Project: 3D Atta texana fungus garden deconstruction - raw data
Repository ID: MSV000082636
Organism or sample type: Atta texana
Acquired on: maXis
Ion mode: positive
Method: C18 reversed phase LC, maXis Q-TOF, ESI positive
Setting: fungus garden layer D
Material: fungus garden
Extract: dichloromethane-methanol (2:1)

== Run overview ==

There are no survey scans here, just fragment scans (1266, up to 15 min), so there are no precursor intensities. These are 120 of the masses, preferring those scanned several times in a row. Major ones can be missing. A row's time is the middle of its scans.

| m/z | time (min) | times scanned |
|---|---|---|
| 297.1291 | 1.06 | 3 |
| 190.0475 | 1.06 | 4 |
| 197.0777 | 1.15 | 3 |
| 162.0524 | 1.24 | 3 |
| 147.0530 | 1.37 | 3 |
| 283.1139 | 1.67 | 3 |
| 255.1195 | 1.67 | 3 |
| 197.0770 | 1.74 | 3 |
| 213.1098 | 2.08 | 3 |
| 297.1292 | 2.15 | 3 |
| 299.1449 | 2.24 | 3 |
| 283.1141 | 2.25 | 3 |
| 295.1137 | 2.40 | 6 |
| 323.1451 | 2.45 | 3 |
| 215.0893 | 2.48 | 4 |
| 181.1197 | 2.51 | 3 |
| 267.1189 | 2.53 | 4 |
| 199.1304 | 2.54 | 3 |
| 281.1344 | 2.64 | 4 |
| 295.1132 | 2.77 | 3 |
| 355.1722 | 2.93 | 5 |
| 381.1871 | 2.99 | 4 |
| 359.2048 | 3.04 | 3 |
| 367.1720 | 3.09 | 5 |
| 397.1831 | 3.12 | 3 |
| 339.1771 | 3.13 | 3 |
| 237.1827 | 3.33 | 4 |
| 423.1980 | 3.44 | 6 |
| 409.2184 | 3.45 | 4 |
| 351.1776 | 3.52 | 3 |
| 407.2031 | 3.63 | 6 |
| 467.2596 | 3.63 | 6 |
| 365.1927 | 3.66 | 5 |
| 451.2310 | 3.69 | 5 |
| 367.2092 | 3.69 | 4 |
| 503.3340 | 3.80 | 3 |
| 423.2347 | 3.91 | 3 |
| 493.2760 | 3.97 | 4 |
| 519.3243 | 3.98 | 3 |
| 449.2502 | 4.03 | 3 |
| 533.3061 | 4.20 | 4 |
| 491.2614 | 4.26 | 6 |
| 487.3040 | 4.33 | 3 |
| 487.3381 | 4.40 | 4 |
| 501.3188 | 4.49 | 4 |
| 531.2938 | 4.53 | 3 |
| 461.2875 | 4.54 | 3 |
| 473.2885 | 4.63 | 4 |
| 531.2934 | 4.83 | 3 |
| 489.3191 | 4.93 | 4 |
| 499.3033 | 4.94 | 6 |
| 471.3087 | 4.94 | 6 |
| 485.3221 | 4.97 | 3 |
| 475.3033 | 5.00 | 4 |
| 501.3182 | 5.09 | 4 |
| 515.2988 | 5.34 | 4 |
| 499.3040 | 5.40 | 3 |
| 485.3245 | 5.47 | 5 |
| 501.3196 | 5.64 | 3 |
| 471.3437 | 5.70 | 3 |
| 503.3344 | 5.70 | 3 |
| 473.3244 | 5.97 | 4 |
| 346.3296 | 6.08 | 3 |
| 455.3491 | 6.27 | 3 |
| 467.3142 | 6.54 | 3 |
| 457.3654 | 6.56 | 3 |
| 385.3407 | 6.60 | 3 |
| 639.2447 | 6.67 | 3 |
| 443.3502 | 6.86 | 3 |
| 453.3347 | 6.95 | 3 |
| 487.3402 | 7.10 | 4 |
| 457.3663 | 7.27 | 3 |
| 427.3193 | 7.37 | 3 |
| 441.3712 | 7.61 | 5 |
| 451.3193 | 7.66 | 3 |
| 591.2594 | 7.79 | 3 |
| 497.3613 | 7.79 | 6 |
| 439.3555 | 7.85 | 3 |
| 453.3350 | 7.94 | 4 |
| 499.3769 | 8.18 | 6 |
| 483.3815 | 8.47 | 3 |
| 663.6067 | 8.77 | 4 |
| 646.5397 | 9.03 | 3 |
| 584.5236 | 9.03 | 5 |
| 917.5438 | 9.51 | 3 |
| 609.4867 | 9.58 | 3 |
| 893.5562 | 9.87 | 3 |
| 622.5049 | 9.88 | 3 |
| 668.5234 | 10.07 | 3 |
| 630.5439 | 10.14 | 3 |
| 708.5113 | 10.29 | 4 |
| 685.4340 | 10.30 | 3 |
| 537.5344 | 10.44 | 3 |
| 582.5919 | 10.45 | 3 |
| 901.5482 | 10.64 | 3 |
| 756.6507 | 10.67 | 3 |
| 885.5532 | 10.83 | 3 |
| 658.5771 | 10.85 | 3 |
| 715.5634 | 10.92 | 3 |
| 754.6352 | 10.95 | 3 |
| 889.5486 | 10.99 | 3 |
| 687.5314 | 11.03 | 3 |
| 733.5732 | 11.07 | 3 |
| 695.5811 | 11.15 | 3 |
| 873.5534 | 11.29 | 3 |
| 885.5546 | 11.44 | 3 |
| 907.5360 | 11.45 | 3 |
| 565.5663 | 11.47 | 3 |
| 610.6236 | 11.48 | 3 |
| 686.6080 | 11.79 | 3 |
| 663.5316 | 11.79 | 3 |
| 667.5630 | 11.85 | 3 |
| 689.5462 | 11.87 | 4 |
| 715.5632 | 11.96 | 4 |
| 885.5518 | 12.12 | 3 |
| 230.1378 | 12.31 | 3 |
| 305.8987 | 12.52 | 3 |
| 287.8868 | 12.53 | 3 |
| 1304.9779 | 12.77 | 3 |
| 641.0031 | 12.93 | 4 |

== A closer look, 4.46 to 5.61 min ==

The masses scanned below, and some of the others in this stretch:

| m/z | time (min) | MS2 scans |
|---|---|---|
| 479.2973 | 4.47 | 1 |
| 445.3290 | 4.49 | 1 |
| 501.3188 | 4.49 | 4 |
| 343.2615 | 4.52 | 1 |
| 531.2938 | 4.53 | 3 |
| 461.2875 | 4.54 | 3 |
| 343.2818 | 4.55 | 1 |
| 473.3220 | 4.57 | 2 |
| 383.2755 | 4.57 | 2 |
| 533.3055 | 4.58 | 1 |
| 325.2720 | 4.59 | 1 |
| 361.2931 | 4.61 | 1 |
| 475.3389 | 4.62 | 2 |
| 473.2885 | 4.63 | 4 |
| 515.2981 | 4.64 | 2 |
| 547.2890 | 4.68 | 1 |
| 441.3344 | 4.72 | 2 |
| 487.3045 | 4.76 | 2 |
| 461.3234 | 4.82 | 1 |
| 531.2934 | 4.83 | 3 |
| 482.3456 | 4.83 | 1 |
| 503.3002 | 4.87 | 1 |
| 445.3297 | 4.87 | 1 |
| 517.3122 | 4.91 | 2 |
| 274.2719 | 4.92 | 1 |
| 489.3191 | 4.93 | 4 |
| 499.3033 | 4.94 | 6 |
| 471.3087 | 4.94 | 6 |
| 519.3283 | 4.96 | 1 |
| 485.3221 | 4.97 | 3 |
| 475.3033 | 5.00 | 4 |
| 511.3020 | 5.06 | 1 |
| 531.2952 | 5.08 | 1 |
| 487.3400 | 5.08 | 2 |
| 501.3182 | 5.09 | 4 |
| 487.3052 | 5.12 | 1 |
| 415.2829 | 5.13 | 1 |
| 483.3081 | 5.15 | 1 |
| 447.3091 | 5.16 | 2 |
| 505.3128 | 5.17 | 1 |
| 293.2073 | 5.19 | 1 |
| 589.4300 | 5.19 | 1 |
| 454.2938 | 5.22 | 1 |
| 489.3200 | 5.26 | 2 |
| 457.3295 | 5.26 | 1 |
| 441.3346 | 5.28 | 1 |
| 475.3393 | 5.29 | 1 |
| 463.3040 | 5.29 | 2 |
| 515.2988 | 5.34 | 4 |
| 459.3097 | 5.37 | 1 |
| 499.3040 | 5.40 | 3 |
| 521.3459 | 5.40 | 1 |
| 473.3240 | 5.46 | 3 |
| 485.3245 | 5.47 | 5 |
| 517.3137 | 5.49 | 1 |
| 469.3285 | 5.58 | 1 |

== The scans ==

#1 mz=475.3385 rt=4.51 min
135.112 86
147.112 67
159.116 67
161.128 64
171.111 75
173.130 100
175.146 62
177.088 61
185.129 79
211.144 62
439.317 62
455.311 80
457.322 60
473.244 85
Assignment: Neutral losses: 2 H2O to 439.317. Ion formula C29H47O5+; adduct and structure open. This scan alone may not settle the call. Much of the strong signal is not assigned to this ion.

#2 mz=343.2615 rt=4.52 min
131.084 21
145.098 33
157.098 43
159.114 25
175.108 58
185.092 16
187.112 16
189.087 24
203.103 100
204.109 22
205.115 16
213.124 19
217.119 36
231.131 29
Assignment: Tentative composition C23H35O2+. This scan alone may not settle the call. Much of the strong signal is not assigned to this ion.

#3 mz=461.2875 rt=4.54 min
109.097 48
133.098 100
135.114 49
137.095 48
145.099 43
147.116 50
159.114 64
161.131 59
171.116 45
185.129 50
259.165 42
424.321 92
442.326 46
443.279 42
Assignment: Ion formula C25H42NaO6+; adduct and structure open.

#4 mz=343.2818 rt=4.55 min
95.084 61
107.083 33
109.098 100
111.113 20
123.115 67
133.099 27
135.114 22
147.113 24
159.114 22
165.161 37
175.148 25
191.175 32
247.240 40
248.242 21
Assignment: Tentative composition C18H40NaO4+.

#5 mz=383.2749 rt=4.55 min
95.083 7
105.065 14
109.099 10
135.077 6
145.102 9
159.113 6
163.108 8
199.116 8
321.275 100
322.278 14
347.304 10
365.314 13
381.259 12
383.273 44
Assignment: Tentative composition C20H40NaO5+. This ion alone may not settle the call.

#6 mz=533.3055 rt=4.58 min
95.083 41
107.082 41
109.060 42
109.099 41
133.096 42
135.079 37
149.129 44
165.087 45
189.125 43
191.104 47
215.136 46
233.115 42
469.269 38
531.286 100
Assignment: Tentative composition C28H46NaO8+. This scan alone may not settle the call.

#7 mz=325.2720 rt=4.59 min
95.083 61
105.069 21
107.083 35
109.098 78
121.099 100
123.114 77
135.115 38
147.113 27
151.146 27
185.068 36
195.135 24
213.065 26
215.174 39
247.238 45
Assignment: Fragments with one fitting formula: 105.069 C8H9+.

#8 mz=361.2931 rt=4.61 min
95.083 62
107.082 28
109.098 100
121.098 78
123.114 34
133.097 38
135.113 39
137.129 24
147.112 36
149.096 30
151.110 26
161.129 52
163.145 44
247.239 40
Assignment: Fragments with one fitting formula: 161.129 C7H17N2O2+.

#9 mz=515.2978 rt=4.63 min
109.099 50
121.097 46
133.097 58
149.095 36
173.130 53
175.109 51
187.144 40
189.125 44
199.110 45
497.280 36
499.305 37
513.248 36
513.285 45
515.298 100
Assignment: Tentative composition C28H44NaO7+.

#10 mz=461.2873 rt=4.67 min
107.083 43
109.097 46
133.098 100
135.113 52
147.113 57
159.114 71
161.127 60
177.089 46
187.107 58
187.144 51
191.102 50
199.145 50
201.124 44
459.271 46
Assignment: Tentative composition C25H42NaO6+.

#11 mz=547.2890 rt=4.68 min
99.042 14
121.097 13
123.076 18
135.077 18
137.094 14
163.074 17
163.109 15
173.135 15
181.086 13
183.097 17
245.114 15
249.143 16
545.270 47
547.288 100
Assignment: Not annotated.

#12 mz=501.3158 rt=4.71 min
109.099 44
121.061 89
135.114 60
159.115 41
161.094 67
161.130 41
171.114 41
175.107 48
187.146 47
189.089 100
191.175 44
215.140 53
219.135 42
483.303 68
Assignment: Tentative composition C28H46NaO6+. This scan alone may not settle the call.

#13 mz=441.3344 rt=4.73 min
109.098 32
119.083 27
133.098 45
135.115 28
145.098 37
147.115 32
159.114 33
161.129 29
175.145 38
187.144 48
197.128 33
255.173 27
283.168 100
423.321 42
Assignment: Tentative composition C29H45O3+. This scan alone may not settle the call. Much of the strong signal is not assigned to this ion.

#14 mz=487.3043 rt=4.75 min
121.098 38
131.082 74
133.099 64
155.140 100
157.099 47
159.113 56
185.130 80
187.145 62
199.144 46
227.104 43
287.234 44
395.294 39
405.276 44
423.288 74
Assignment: Neutral losses: CH2O2 + H2O to 423.288. Ion formula C29H43O6+; adduct and structure open. This scan alone may not settle the call. Much of the strong signal is not assigned to this ion.

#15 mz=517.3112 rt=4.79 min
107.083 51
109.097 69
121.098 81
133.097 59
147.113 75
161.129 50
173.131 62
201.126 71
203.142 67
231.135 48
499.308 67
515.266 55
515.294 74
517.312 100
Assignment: Tentative composition C28H46NaO7+. This scan alone may not settle the call.

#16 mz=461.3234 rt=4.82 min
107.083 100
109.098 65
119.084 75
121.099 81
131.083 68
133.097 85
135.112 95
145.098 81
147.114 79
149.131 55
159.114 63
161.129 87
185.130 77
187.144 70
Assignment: Tentative composition C28H45O5+. This scan alone may not settle the call. Much of the strong signal is not assigned to this ion.

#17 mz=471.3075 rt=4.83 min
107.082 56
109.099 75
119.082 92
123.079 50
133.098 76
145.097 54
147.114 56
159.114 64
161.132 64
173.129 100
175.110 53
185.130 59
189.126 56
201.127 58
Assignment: Tentative composition C29H43O5+. This scan alone may not settle the call. Much of the strong signal is not assigned to this ion.

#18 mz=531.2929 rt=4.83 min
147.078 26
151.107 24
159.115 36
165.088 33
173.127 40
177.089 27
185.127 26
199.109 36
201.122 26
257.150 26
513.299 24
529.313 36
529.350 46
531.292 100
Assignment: Tentative composition C28H44NaO8+.

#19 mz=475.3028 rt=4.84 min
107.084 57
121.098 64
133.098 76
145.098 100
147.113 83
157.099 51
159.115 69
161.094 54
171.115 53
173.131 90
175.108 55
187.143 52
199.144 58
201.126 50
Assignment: Tentative composition C26H44NaO6+.

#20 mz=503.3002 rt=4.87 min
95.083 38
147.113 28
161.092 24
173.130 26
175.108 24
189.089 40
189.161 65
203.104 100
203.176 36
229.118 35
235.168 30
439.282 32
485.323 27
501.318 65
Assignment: Ion formula C29H43O7+; adduct and structure open. This scan alone may not settle the call. Much of the strong signal is not assigned to this ion.

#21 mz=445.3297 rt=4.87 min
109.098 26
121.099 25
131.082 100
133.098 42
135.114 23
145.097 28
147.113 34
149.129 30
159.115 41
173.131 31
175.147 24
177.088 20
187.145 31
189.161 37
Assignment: Tentative composition C28H45O4+. This scan alone may not settle the call. Much of the strong signal is not assigned to this ion.

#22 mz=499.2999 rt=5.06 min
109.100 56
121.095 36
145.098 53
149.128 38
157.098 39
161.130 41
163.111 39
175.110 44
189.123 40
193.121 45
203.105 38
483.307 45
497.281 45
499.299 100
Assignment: Tentative composition C28H44NaO6+. This scan alone may not settle the call.

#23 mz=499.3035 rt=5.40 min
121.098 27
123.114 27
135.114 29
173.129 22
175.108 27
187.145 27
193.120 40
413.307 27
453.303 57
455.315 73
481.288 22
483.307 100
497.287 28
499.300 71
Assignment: Neutral losses: CO2 to 455.315.

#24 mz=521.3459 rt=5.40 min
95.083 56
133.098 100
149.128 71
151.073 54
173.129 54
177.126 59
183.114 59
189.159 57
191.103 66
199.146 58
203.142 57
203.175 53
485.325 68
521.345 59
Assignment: Neutral losses: 2 H2O to 485.325. Tentative composition C30H49O7+. This ion alone may not settle the call. Much of the strong signal is not assigned to this ion.

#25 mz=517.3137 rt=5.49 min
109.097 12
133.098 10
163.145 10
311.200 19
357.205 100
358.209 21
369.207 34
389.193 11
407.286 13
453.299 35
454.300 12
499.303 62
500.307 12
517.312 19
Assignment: Neutral losses: H2O to 499.303, CH2O2 + H2O to 453.299. C30H45O7+; most likely C30H44O7 as [M+H]+. No structure assigned.

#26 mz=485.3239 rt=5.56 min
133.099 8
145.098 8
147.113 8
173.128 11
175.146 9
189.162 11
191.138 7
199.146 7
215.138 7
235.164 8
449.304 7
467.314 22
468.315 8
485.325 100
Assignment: Neutral losses: H2O to 467.314, 2 H2O to 449.304. Ion formula C30H45O5+; adduct and structure open. This scan alone may not settle the call.

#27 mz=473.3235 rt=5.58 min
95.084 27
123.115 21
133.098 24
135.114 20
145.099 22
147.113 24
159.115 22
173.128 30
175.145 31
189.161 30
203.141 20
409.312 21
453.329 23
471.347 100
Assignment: Tentative composition C29H45O5+. This scan alone may not settle the call. Much of the strong signal is not assigned to this ion.

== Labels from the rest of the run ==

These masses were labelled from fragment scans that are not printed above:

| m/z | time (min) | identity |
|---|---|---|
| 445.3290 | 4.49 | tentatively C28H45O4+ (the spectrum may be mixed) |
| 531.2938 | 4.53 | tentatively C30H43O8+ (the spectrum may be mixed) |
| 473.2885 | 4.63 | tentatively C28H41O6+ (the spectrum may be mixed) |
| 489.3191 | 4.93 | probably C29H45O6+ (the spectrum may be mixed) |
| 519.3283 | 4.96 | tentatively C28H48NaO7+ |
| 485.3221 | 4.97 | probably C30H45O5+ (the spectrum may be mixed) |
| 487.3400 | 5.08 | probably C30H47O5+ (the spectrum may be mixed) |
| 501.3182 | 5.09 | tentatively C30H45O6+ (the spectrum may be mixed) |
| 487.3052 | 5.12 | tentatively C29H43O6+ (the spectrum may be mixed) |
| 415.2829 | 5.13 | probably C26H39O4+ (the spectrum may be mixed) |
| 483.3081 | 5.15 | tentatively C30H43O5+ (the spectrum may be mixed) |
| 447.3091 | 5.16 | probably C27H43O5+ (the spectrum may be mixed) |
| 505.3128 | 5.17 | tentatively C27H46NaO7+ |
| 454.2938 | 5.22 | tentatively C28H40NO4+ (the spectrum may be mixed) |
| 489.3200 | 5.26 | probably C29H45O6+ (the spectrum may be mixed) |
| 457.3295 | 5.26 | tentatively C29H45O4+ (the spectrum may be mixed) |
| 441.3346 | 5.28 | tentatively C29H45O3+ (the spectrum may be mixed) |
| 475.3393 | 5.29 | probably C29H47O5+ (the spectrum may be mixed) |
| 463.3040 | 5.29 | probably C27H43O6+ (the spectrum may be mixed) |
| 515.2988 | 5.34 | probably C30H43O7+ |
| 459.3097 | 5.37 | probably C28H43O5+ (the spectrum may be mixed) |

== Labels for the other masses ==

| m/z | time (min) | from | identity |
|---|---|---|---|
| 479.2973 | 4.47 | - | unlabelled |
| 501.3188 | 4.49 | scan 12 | tentatively C28H46NaO6+ |
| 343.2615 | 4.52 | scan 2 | tentatively C23H35O2+ (the spectrum may be mixed) |
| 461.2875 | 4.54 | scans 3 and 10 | C25H42NaO6+ |
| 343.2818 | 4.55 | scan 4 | tentatively C18H40NaO4+ |
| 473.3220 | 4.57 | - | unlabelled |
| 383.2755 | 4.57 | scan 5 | tentatively C20H40NaO5+ |
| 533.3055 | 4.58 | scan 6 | tentatively C28H46NaO8+ |
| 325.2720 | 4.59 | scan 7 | unlabelled |
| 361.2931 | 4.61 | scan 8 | unlabelled |
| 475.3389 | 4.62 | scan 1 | probably C29H47O5+ (the spectrum may be mixed) |
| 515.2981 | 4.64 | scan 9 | tentatively C28H44NaO7+ |
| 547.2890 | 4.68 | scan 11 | unlabelled |
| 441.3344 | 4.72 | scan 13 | tentatively C29H45O3+ (the spectrum may be mixed) |
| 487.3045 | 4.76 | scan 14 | probably C29H43O6+ (the spectrum may be mixed) |
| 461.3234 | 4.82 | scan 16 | tentatively C28H45O5+ (the spectrum may be mixed) |
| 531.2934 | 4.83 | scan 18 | tentatively C28H44NaO8+ |
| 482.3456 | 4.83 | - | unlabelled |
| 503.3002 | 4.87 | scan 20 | probably C29H43O7+ (the spectrum may be mixed) |
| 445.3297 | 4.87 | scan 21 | tentatively C28H45O4+ (the spectrum may be mixed) |
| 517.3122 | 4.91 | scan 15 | tentatively C28H46NaO7+ |
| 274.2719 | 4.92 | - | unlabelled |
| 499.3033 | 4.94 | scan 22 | tentatively C28H44NaO6+ |
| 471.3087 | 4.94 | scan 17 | tentatively C29H43O5+ (the spectrum may be mixed) |
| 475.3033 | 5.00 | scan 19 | tentatively C26H44NaO6+ |
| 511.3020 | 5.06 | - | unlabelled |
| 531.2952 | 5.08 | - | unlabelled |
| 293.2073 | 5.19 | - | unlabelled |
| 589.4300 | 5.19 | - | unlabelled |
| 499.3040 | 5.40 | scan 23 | unlabelled |
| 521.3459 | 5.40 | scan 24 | tentatively C30H49O7+ (the spectrum may be mixed) |
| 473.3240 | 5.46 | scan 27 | tentatively C29H45O5+ (the spectrum may be mixed) |
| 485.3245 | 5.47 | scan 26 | probably C30H45O5+ |
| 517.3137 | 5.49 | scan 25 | probably C30H44O7 [M+H]+ |
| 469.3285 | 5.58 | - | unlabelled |